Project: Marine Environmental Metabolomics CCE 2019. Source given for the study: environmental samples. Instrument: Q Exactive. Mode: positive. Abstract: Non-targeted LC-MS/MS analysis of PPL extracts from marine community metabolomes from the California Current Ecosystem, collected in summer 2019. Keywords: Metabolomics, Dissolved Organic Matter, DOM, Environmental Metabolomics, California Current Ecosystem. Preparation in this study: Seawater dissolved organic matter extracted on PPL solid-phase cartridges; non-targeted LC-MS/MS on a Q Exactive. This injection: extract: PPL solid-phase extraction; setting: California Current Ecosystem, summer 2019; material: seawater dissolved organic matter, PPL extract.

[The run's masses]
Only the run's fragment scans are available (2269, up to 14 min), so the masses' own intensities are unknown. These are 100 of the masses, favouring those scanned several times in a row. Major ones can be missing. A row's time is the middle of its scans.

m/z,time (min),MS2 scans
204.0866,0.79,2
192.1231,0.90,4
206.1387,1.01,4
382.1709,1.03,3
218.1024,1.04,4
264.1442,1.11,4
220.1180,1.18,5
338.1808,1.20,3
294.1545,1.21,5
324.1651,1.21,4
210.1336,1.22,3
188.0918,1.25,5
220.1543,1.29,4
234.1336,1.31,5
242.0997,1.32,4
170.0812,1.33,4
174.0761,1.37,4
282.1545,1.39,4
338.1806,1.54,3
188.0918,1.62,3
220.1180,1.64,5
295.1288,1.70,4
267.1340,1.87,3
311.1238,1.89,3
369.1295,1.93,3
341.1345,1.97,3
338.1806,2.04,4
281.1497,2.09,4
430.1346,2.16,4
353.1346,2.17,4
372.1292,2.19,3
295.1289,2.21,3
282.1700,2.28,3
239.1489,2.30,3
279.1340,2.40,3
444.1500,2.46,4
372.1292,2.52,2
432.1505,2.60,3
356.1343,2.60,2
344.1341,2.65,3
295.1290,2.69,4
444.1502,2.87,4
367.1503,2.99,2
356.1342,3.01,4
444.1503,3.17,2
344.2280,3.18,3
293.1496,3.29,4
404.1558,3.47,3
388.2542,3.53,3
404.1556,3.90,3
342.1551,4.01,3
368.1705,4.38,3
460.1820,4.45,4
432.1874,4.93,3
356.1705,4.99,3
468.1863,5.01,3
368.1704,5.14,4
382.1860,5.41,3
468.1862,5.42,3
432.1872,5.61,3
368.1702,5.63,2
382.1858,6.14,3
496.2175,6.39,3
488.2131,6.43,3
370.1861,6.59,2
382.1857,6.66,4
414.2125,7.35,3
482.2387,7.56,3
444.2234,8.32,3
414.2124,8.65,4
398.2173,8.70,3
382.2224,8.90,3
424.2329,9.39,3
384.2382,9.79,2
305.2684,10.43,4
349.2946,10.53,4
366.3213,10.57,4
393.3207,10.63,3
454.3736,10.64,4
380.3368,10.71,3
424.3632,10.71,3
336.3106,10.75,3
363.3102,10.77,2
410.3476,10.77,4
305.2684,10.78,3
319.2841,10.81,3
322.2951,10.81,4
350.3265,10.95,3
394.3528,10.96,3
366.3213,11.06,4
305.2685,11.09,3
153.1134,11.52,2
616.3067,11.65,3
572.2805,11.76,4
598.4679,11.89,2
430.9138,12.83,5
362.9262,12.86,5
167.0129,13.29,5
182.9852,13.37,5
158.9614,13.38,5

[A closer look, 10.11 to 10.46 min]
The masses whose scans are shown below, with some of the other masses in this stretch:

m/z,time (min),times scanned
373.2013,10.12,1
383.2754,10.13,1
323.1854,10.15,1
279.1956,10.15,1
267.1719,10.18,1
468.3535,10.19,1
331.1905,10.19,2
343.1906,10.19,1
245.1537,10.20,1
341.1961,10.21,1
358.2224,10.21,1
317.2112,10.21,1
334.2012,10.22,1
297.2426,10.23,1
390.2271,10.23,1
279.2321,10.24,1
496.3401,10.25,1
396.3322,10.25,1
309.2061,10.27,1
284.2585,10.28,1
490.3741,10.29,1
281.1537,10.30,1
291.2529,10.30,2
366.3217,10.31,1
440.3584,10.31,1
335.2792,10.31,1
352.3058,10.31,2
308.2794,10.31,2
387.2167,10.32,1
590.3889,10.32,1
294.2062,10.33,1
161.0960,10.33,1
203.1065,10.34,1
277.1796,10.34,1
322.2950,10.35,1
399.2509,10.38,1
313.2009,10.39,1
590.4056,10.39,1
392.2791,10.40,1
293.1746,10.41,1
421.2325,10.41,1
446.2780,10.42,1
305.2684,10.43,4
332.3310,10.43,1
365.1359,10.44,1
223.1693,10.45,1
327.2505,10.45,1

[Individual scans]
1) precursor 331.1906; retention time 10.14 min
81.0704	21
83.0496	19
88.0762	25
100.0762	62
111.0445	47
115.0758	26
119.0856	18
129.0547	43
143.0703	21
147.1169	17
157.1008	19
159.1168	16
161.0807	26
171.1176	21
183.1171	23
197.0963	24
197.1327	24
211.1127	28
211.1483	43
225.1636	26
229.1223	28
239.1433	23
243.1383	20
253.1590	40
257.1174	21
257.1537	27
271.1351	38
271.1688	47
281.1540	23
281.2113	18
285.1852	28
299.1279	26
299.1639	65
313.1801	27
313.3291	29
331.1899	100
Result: Ion formula C20H27O4+; adduct and structure open.
Annotated peaks: 331.1899 = C20H27O4+ precursor | 313.1801 = C20H25O3+ (H2O lost) | 285.1852 = C19H25O2+ (CH2O2 lost) | 281.1540 = C19H21O2+ | 257.1537 = C17H21O2+ (C3H6O2 lost) | 257.1174 = C16H17O3+ (C4H10O lost) | 253.1590 = C18H21O+ (C2H6O3 lost) | 243.1383 = C16H19O2+ (C4H8O2 lost) | 239.1433 = C17H19O+ (C3H8O3 lost) | 229.1223 = C15H17O2+ | 211.1483 = C16H19+ | 211.1127 = C15H15O+ | 197.1327 = C15H17+ | 197.0963 = C14H13O+ | 183.1171 = C14H15+ | 171.1176 = C13H15+ | 161.0807 = C7H13O4+ | 159.1168 = C12H15+ | 157.1008 = C12H13+ | 147.1169 = C11H15+ | 143.0703 = C7H11O3+ | 129.0547 = C6H9O3+ | 119.0856 = C9H11+ | 115.0758 = C6H11O2+ | 111.0445 = C6H7O2+ | 83.0496 = C5H7O+ | 81.0704 = C6H9+

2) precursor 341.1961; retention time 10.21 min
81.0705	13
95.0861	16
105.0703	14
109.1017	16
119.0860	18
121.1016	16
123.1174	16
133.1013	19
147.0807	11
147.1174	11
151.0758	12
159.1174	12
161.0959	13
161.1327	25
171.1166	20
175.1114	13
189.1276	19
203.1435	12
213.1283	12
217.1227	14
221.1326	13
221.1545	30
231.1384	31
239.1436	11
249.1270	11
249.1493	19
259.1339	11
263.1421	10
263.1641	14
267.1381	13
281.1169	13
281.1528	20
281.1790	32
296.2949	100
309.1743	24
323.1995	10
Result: Tentative composition C18H29O6+.
Annotated peaks: 259.1339 = C16H19O3+ | 249.1493 = C15H21O3+ (C3H8O3 lost) | 239.1436 = C17H19O+ | 231.1384 = C15H19O2+ | 221.1545 = C14H21O2+ | 221.1326 = C17H17+ | 213.1283 = C15H17O+ | 203.1435 = C14H19O+ | 189.1276 = C13H17O+ | 175.1114 = C12H15O+ | 171.1166 = C13H15+ | 161.1327 = C12H17+ | 161.0959 = C11H13O+ | 159.1174 = C12H15+ | 151.0758 = C9H11O2+ | 147.1174 = C11H15+ | 147.0807 = C10H11O+ | 133.1013 = C10H13+ | 123.1174 = C9H15+ | 121.1016 = C9H13+ | 119.0860 = C9H11+ | 109.1017 = C8H13+ | 105.0703 = C8H9+ | 95.0861 = C7H11+ | 81.0705 = C6H9+

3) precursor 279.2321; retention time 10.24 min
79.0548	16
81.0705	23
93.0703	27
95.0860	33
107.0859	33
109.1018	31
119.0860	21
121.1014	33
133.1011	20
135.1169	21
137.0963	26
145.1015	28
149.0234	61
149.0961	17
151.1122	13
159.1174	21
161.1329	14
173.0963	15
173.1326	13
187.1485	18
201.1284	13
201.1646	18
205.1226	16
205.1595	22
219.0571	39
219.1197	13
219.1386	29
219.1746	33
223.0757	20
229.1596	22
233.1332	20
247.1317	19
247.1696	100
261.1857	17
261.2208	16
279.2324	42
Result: Ion formula C18H31O2+; adduct and structure open.
Annotated peaks: 279.2324 = C18H31O2+ precursor | 219.1746 = C15H23O+ (C3H8O lost) | 205.1595 = C14H21O+ (C4H10O lost) | 201.1646 = C15H21+ | 161.1329 = C12H17+ | 151.1122 = C10H15O+ | 149.0961 = C10H13O+ | 145.1015 = C11H13+ | 137.0963 = C9H13O+ | 135.1169 = C10H15+ | 133.1011 = C10H13+ | 121.1014 = C9H13+ | 119.0860 = C9H11+ | 109.1018 = C8H13+ | 107.0859 = C8H11+ | 95.0860 = C7H11+ | 93.0703 = C7H9+ | 81.0705 = C6H9+ | 79.0548 = C6H7+

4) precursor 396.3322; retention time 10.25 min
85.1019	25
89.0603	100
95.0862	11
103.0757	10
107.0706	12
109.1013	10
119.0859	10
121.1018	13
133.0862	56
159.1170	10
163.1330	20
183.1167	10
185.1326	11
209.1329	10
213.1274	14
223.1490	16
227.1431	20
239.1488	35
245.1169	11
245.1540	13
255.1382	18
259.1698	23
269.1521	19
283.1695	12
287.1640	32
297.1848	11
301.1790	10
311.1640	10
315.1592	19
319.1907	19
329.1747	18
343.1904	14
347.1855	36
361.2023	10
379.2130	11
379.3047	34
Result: Tentative composition C20H46NO6+.

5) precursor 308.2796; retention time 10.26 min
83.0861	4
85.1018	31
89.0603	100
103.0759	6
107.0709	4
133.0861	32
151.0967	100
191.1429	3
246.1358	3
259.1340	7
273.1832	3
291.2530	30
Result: [M+NH4]+ of C16H34O4; a weak lead is 2-[2-(2-decoxyethoxy)ethoxy]ethanol, CCCCCCCCCCOCCOCCOCCO or something close to it. Likely class: Organooxygen compounds.
Annotated peaks: 291.2530 = C16H35O4+ (NH3 lost) | 151.0967 = C6H15O4+ | 107.0709 = C4H11O3+ | 103.0759 = C5H11O2+ | 85.1018 = C6H13+

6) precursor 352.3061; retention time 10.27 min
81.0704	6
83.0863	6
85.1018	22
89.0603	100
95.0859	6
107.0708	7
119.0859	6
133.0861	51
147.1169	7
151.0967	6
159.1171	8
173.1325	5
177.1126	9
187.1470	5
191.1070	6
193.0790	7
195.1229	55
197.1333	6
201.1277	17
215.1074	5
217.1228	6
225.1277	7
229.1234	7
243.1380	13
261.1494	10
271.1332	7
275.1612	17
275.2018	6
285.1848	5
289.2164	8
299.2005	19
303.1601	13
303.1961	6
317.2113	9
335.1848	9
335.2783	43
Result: C18H42NO5+; most likely C18H38O5 as [M+NH4]+. No structure assigned. Likely class: Organooxygen compounds. A better scan would help confirm this.
Chance of each structure for C18H38O5 [M+NH4]+: 2-[2-[2-(2-decoxyethoxy)ethoxy]ethoxy]ethanol, CCCCCCCCCCOCCOCCOCCOCCO 33% | 2-[2-[2-[2-(8-methylnonoxy)ethoxy]ethoxy]ethoxy]ethanol, CC(C)CCCCCCCOCCOCCOCCOCCO 4% | none of these 63%
Annotated peaks: 195.1229 = C8H19O5+ | 173.1325 = C13H17+ | 159.1171 = C12H15+ | 151.0967 = C6H15O4+ | 147.1169 = C11H15+ | 119.0859 = C9H11+ | 107.0708 = C4H11O3+ | 95.0859 = C7H11+ | 85.1018 = C6H13+ | 83.0863 = C6H11+ | 81.0704 = C6H9+

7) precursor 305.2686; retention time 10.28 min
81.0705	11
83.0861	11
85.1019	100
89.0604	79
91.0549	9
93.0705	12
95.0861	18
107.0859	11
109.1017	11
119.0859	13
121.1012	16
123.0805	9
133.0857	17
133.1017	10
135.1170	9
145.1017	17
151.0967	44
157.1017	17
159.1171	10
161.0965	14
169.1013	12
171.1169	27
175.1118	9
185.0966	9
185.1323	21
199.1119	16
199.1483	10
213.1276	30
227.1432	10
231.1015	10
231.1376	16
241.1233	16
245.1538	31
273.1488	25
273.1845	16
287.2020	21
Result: Tentative composition C17H37O4+.
Chance of each structure for C17H36O4 [M+H]+: 2-[2-(2-undecoxyethoxy)ethoxy]ethanol, CCCCCCCCCCCOCCOCCOCCO 20% | 2-[2-[2-(3-methyldecoxy)ethoxy]ethoxy]ethanol, CCCCCCCC(C)CCOCCOCCOCCO 4% | none of these 76%
Annotated peaks: 151.0967 = C6H15O4+ | 135.1170 = C10H15+ | 133.1017 = C10H13+ | 123.0805 = C8H11O+ | 121.1012 = C9H13+ | 119.0859 = C9H11+ | 109.1017 = C8H13+ | 107.0859 = C8H11+ | 95.0861 = C7H11+ | 93.0705 = C7H9+ | 91.0549 = C7H7+ | 85.1019 = C6H13+ | 83.0861 = C6H11+ | 81.0705 = C6H9+

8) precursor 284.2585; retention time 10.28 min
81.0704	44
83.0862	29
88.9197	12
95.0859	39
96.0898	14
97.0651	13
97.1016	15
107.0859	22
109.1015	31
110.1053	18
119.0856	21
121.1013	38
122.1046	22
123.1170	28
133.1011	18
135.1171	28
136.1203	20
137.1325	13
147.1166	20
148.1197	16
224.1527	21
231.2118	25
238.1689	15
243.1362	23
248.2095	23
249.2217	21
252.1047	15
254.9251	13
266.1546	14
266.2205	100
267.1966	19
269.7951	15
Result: Tentative composition C17H34NO2+.
Annotated peaks: 249.2217 = C17H29O+ (H2O + NH3 lost) | 231.2118 = C17H27+ (2 H2O + NH3 lost) | 147.1166 = C11H15+ | 137.1325 = C10H17+ | 135.1171 = C10H15+ | 133.1011 = C10H13+ | 123.1170 = C9H15+ | 121.1013 = C9H13+ | 119.0856 = C9H11+ | 109.1015 = C8H13+ | 107.0859 = C8H11+ | 97.1016 = C7H13+ | 97.0651 = C6H9O+ | 95.0859 = C7H11+ | 83.0862 = C6H11+ | 81.0704 = C6H9+

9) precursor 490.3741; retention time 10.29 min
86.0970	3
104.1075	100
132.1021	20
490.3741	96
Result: Likely LDGCC 16:0, CCCCCCCCCCCCCCCC(=O)OCC(O)COC(OCC[N+](C)(C)C)C(=O)[O-] or a close isomer (C26H51NO7, [M+H]+).
Annotated peaks: 490.3741 = C26H52NO7+ precursor | 132.1021 = C6H14NO2+ | 104.1075 = C5H14NO+

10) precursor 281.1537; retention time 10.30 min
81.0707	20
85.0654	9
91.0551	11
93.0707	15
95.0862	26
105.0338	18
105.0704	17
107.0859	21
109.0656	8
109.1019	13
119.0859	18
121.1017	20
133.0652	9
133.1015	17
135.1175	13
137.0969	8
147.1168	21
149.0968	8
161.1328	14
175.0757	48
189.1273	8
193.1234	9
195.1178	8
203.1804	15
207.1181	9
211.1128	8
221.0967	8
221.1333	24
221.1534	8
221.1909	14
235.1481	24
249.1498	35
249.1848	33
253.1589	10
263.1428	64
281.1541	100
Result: C19H21O2+; most likely C19H20O2 as [M+H]+. No structure assigned.
Annotated peaks: 281.1541 = C19H21O2+ precursor | 253.1589 = C18H21O+ (CO lost) | 235.1481 = C18H19+ (CH2O2 lost) | 221.1333 = C17H17+ (C2H4O2 lost) | 221.0967 = C16H13O+ (C3H8O lost) | 211.1128 = C15H15O+ (C4H6O lost) | 207.1181 = C16H15+ (C3H6O2 lost) | 195.1178 = C15H15+ (C4H6O2 lost) | 193.1234 = C12H17O2+ (C7H4 lost) | 189.1273 = C13H17O+ (C6H4O lost) | 175.0757 = C11H11O2+ | 161.1328 = C12H17+ | 149.0968 = C10H13O+ | 147.1168 = C11H15+ | 137.0969 = C9H13O+ | 135.1175 = C10H15+ | 133.1015 = C10H13+ | 133.0652 = C9H9O+ | 121.1017 = C9H13+ | 119.0859 = C9H11+ | 109.1019 = C8H13+ | 109.0656 = C7H9O+ | 107.0859 = C8H11+ | 105.0704 = C8H9+ | 105.0338 = C7H5O+ | 95.0862 = C7H11+ | 93.0707 = C7H9+ | 91.0551 = C7H7+ | 85.0654 = C5H9O+ | 81.0707 = C6H9+

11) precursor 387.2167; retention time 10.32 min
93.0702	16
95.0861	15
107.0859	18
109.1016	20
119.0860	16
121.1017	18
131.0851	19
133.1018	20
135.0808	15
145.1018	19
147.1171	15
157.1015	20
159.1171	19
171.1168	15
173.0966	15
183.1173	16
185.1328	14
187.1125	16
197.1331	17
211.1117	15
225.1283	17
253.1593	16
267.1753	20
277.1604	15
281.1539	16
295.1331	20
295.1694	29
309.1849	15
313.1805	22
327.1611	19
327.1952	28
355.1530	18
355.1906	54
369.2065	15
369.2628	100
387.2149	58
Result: Ion formula C23H31O5+; adduct and structure open.
Annotated peaks: 387.2149 = C23H31O5+ precursor | 369.2065 = C23H29O4+ (H2O lost) | 355.1906 = C22H27O4+ (CH4O lost) | 327.1611 = C20H23O4+ (C3H8O lost) | 313.1805 = C20H25O3+ (C3H6O2 lost) | 309.1849 = C21H25O2+ (C2H6O3 lost) | 295.1694 = C20H23O2+ (C3H8O3 lost) | 281.1539 = C19H21O2+ | 277.1604 = C20H21O+ | 267.1753 = C19H23O+ | 253.1593 = C18H21O+ | 225.1283 = C16H17O+ | 211.1117 = C15H15O+ | 197.1331 = C15H17+ | 187.1125 = C13H15O+ | 185.1328 = C14H17+ | 183.1173 = C14H15+ | 173.0966 = C12H13O+ | 171.1168 = C13H15+ | 159.1171 = C12H15+ | 157.1015 = C12H13+ | 147.1171 = C11H15+ | 145.1018 = C11H13+ | 135.0808 = C9H11O+ | 133.1018 = C10H13+ | 131.0851 = C10H11+ | 121.1017 = C9H13+ | 119.0860 = C9H11+ | 109.1016 = C8H13+ | 107.0859 = C8H11+ | 95.0861 = C7H11+ | 93.0702 = C7H9+

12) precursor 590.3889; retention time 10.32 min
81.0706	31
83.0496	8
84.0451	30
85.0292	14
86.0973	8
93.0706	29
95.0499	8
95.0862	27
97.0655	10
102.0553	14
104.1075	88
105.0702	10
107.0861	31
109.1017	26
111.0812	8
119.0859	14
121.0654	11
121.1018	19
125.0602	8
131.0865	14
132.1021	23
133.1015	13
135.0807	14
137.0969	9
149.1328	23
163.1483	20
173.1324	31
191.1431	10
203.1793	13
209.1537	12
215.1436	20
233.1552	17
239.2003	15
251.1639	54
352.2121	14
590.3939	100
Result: Fragments with one fitting formula: 163.1483 C12H19+, 149.1328 C11H17+, 137.0969 C9H13O+, 135.0807 C9H11O+, 133.1015 C10H13+, 132.1021 C6H14NO2+, 131.0865 C10H11+, 125.0602 C7H9O2+, 121.1018 C9H13+, 121.0654 C8H9O+, 119.0859 C9H11+, 111.0812 C7H11O+, 109.1017 C8H13+, 107.0861 C8H11+, 105.0702 C8H9+, 104.1075 C5H14NO+, 102.0553 C4H8NO2+, 97.0655 C6H9O+, 95.0862 C7H11+, 95.0499 C6H7O+, 93.0706 C7H9+, 86.0973 C5H12N+, 85.0292 C4H5O2+, 84.0451 C4H6NO+, 83.0496 C5H7O+, 81.0706 C6H9+. Often a marker: 104.1075 (choline), 84.0451 (glutamate or glutamine fragment); isomers are possible.

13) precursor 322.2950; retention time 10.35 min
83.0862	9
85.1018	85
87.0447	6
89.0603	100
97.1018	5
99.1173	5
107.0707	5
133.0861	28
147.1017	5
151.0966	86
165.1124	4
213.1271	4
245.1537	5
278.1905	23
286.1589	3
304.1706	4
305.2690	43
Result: [M+NH4]+ of C17H36O4; a weak lead is 2-[2-(2-undecoxyethoxy)ethoxy]ethanol, CCCCCCCCCCCOCCOCCOCCO or something close to it. Likely class: Organooxygen compounds.
Annotated peaks: 305.2690 = C17H37O4+ (NH3 lost) | 165.1124 = C7H17O4+ | 151.0966 = C6H15O4+ | 147.1017 = C7H15O3+ | 107.0707 = C4H11O3+ | 99.1173 = C7H15+ | 97.1018 = C7H13+ | 87.0447 = C4H7O2+ | 85.1018 = C6H13+ | 83.0862 = C6H11+

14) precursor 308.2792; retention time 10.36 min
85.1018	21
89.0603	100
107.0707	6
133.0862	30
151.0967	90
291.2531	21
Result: [M+NH4]+ of C16H34O4; a weak lead is 2-[2-(2-decoxyethoxy)ethoxy]ethanol, CCCCCCCCCCOCCOCCOCCO or something close to it. Likely class: Organooxygen compounds.
Annotated peaks: 291.2531 = C16H35O4+ (NH3 lost) | 151.0967 = C6H15O4+ | 107.0707 = C4H11O3+ | 85.1018 = C6H13+

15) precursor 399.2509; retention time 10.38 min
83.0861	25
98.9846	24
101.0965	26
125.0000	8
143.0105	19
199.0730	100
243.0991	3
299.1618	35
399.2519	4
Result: Neutral formula C18H39O7P ([M+H]+); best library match Tri(butoxyethyl)phosphate, SMILES CCCCOCCOP(=O)(OCCOCCCC)OCCOCCCC. Belongs to Organic phosphoric acids and derivatives.
Annotated peaks: 399.2519 = C18H40O7P+ precursor | 299.1618 = C12H28O6P+ from *OP(=O)(OCCOCCCC)OCCOCCCC | 199.0730 = C6H16O5P+ | 143.0105 = C2H8O5P+ | 125.0000 = C2H6O4P+ | 101.0965 = C6H13O+ from *CCOCCCC | 98.9846 = H4O4P+ | 83.0861 = C6H11+

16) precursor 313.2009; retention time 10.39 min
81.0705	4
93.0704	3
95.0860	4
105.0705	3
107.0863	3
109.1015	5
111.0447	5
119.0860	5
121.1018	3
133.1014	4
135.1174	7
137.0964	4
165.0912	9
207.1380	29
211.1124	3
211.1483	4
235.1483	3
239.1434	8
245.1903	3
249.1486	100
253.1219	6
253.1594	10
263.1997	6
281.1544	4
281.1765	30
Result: C17H29O5+; most likely C17H28O5 as [M+H]+. No structure assigned.
Annotated peaks: 281.1765 = C16H25O4+ (CH4O lost) | 249.1486 = C15H21O3+ | 207.1380 = C13H19O2+ | 165.0912 = C10H13O2+ | 135.1174 = C10H15+ | 119.0860 = C9H11+ | 111.0447 = C6H7O2+ | 109.1015 = C8H13+ | 95.0860 = C7H11+ | 81.0705 = C6H9+

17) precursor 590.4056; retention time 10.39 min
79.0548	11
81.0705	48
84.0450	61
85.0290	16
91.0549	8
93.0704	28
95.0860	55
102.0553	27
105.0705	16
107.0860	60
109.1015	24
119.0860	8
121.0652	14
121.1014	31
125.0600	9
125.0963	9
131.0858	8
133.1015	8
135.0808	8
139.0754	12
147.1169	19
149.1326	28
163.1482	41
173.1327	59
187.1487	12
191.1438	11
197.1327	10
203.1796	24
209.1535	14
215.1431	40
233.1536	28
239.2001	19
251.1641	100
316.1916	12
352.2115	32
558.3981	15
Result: Ion formula C34H56NO7+; adduct and structure open.
Annotated peaks: 316.1916 = C19H26NO3+ | 233.1536 = C15H21O2+ | 215.1431 = C15H19O+ | 209.1535 = C13H21O2+ | 203.1796 = C15H23+ | 197.1327 = C15H17+ | 191.1438 = C13H19O+ | 187.1487 = C14H19+ | 173.1327 = C13H17+ | 163.1482 = C12H19+ | 149.1326 = C11H17+ | 147.1169 = C11H15+ | 139.0754 = C8H11O2+ | 135.0808 = C9H11O+ | 133.1015 = C10H13+ | 131.0858 = C10H11+ | 125.0963 = C8H13O+ | 125.0600 = C7H9O2+ | 121.1014 = C9H13+ | 121.0652 = C8H9O+ | 119.0860 = C9H11+ | 109.1015 = C8H13+ | 107.0860 = C8H11+ | 105.0705 = C8H9+ | 102.0553 = C4H8NO2+ | 95.0860 = C7H11+ | 93.0704 = C7H9+ | 91.0549 = C7H7+ | 85.0290 = C4H5O2+ | 84.0450 = C4H6NO+ | 81.0705 = C6H9+ | 79.0548 = C6H7+

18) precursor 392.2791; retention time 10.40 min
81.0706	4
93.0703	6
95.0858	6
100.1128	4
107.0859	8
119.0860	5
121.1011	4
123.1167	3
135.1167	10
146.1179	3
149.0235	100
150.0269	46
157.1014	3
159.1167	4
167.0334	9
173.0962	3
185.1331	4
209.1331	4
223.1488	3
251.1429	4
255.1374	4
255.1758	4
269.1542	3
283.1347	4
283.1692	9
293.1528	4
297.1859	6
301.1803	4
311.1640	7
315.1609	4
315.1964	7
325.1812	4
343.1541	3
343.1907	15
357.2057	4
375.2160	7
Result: C23H38NO4+; most likely C23H34O4 as [M+NH4]+. No structure assigned.
Annotated peaks: 315.1964 = C20H27O3+ | 297.1859 = C20H25O2+ | 159.1167 = C12H15+ | 149.0235 = C8H5O3+ | 135.1167 = C10H15+ | 119.0860 = C9H11+ | 107.0859 = C8H11+ | 95.0858 = C7H11+ | 93.0703 = C7H9+ | 81.0706 = C6H9+

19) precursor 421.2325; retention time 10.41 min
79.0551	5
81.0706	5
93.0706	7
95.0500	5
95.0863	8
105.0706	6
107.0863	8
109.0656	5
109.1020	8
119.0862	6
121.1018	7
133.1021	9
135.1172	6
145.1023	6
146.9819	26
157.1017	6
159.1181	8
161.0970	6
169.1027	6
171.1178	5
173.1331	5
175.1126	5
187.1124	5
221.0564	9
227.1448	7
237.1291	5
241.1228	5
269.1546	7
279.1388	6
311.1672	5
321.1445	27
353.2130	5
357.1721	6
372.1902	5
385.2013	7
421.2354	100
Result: Elutes with scan 15, and the two masses fit one molecule, C18H39O7P, as [M+H]+ there and [M+Na]+ here. [M+Na]+ of C18H39O7P; best candidate, uncertain: Tri(butoxyethyl)phosphate, CCCCOCCOP(=O)(OCCOCCCC)OCCOCCCC.
Chance of each structure for C18H39O7P [M+Na]+: Tri(butoxyethyl)phosphate, CCCCOCCOP(=O)(OCCOCCCC)OCCOCCCC 62% | none of these 38%
Annotated peaks: 421.2354 = C18H39NaO7P+ precursor | 321.1445 = C12H27NaO6P+ | 227.1448 = C16H19O+ | 221.0564 = C6H15NaO5P+ | 187.1124 = C13H15O+ | 175.1126 = C12H15O+ | 173.1331 = C13H17+ | 171.1178 = C13H15+ | 169.1027 = C13H13+ | 161.0970 = C11H13O+ | 159.1181 = C12H15+ | 157.1017 = C12H13+ | 146.9819 = C2H5NaO4P+ | 145.1023 = C11H13+ | 135.1172 = C10H15+ | 133.1021 = C10H13+ | 121.1018 = C9H13+ | 119.0862 = C9H11+ | 109.1020 = C8H13+ | 109.0656 = C7H9O+ | 107.0863 = C8H11+ | 105.0706 = C8H9+ | 95.0863 = C7H11+ | 95.0500 = C6H7O+ | 93.0706 = C7H9+ | 81.0706 = C6H9+ | 79.0551 = C6H7+

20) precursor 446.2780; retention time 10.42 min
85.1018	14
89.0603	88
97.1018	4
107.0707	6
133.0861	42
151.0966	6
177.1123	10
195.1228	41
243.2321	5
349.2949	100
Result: [M+NH4]+ of C19H40O8S; a weak lead is CCCCCCCCCCCOCCOCCOCCOCCOS(=O)(=O)O or something close to it. Likely class: Organic sulfuric acids and derivatives.
Annotated peaks: 349.2949 = C19H41O5+ (H3NO3S lost) | 243.2321 = C15H31O2+ | 195.1228 = C8H19O5+ | 177.1123 = C8H17O4+ | 151.0966 = C6H15O4+ | 133.0861 = C6H13O3+ | 107.0707 = C4H11O3+ | 97.1018 = C7H13+ | 89.0603 = C4H9O2+ | 85.1018 = C6H13+

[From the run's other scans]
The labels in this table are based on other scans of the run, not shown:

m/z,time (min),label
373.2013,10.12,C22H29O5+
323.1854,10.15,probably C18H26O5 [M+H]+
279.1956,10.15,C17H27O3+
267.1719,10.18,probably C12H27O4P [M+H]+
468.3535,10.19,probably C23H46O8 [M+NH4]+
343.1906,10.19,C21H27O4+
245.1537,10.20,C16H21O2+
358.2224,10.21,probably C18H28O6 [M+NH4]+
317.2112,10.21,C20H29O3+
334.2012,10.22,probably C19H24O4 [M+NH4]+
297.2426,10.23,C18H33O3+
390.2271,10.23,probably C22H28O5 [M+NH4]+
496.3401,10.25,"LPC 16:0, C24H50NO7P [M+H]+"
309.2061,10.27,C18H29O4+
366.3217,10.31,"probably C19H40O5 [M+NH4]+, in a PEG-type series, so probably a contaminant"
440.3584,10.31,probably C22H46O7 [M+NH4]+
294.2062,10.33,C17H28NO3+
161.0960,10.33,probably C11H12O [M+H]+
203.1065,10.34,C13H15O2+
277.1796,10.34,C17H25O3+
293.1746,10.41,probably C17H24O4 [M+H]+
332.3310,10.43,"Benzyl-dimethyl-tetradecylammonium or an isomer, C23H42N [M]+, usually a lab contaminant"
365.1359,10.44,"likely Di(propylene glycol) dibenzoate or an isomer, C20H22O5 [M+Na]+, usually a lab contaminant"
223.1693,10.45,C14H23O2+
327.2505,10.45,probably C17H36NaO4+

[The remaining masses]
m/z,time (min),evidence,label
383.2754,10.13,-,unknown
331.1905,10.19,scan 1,C20H27O4+
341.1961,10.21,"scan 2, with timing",probably [M+H]+ of the molecule that gives 358.2224 (C18H28O6)
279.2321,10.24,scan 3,C18H31O2+
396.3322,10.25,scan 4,tentatively C20H46NO6+
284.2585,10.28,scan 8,tentatively C17H34NO2+
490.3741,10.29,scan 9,"likely LDGCC 16:0 or an isomer, C26H51NO7 [M+H]+"
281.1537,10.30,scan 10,probably C19H20O2 [M+H]+
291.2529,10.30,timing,"probably [M+H]+ of the molecule that gives 308.2794 (tentatively 2-[2-(2-decoxyethoxy)ethoxy]ethanol or an isomer), usually a lab contaminant"
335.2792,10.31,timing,probably [M+H]+ of the molecule that gives 352.3058 (C18H38O5)
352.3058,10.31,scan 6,probably C18H38O5 [M+NH4]+
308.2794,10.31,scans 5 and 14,"tentatively 2-[2-(2-decoxyethoxy)ethoxy]ethanol or an isomer, C16H34O4 [M+NH4]+, usually a lab contaminant"
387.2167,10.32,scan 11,C23H31O5+
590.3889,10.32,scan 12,unknown
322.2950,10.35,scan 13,"tentatively 2-[2-(2-undecoxyethoxy)ethoxy]ethanol or an isomer, C17H36O4 [M+NH4]+, usually a lab contaminant"
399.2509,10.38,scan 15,"putatively Tri(butoxyethyl)phosphate, C18H39O7P [M+H]+, usually a lab contaminant"
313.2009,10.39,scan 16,probably C17H28O5 [M+H]+
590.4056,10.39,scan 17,C34H56NO7+
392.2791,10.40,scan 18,probably C23H34O4 [M+NH4]+
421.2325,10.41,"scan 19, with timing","probably [M+Na]+ of the molecule that gives 399.2509 (putatively Tri(butoxyethyl)phosphate), usually a lab contaminant"
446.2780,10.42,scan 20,"tentatively CCCCCCCCCCCOCCOCCOCCOCCOS(=O)(=O)O or an isomer, C19H40O8S [M+NH4]+, usually a lab contaminant"
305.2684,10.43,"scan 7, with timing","probably [M+H]+ of the molecule that gives 322.2950 (tentatively 2-[2-(2-undecoxyethoxy)ethoxy]ethanol or an isomer), usually a lab contaminant"

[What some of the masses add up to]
- At 10.21 min, 2 masses probably come from one molecule, C18H28O6: 358.2224 [M+NH4]+ and 341.1961 [M+H]+.
- At 10.31 min, 2 masses probably come from one molecule, C18H38O5: 352.3058 [M+NH4]+ and 335.2792 [M+H]+.
- At 10.31 min, 2 masses probably come from one molecule, tentatively 2-[2-(2-decoxyethoxy)ethoxy]ethanol or an isomer (C16H34O4), usually a lab contaminant: 308.2794 [M+NH4]+ and 291.2529 [M+H]+.
- At 10.35 min, 2 masses probably come from one molecule, tentatively 2-[2-(2-undecoxyethoxy)ethoxy]ethanol or an isomer (C17H36O4), usually a lab contaminant: 322.2950 [M+NH4]+ and 305.2684 [M+H]+.
- At 10.38 min, 2 masses probably come from one molecule, putatively Tri(butoxyethyl)phosphate (C18H39O7P), usually a lab contaminant: 399.2509 [M+H]+ and 421.2325 [M+Na]+.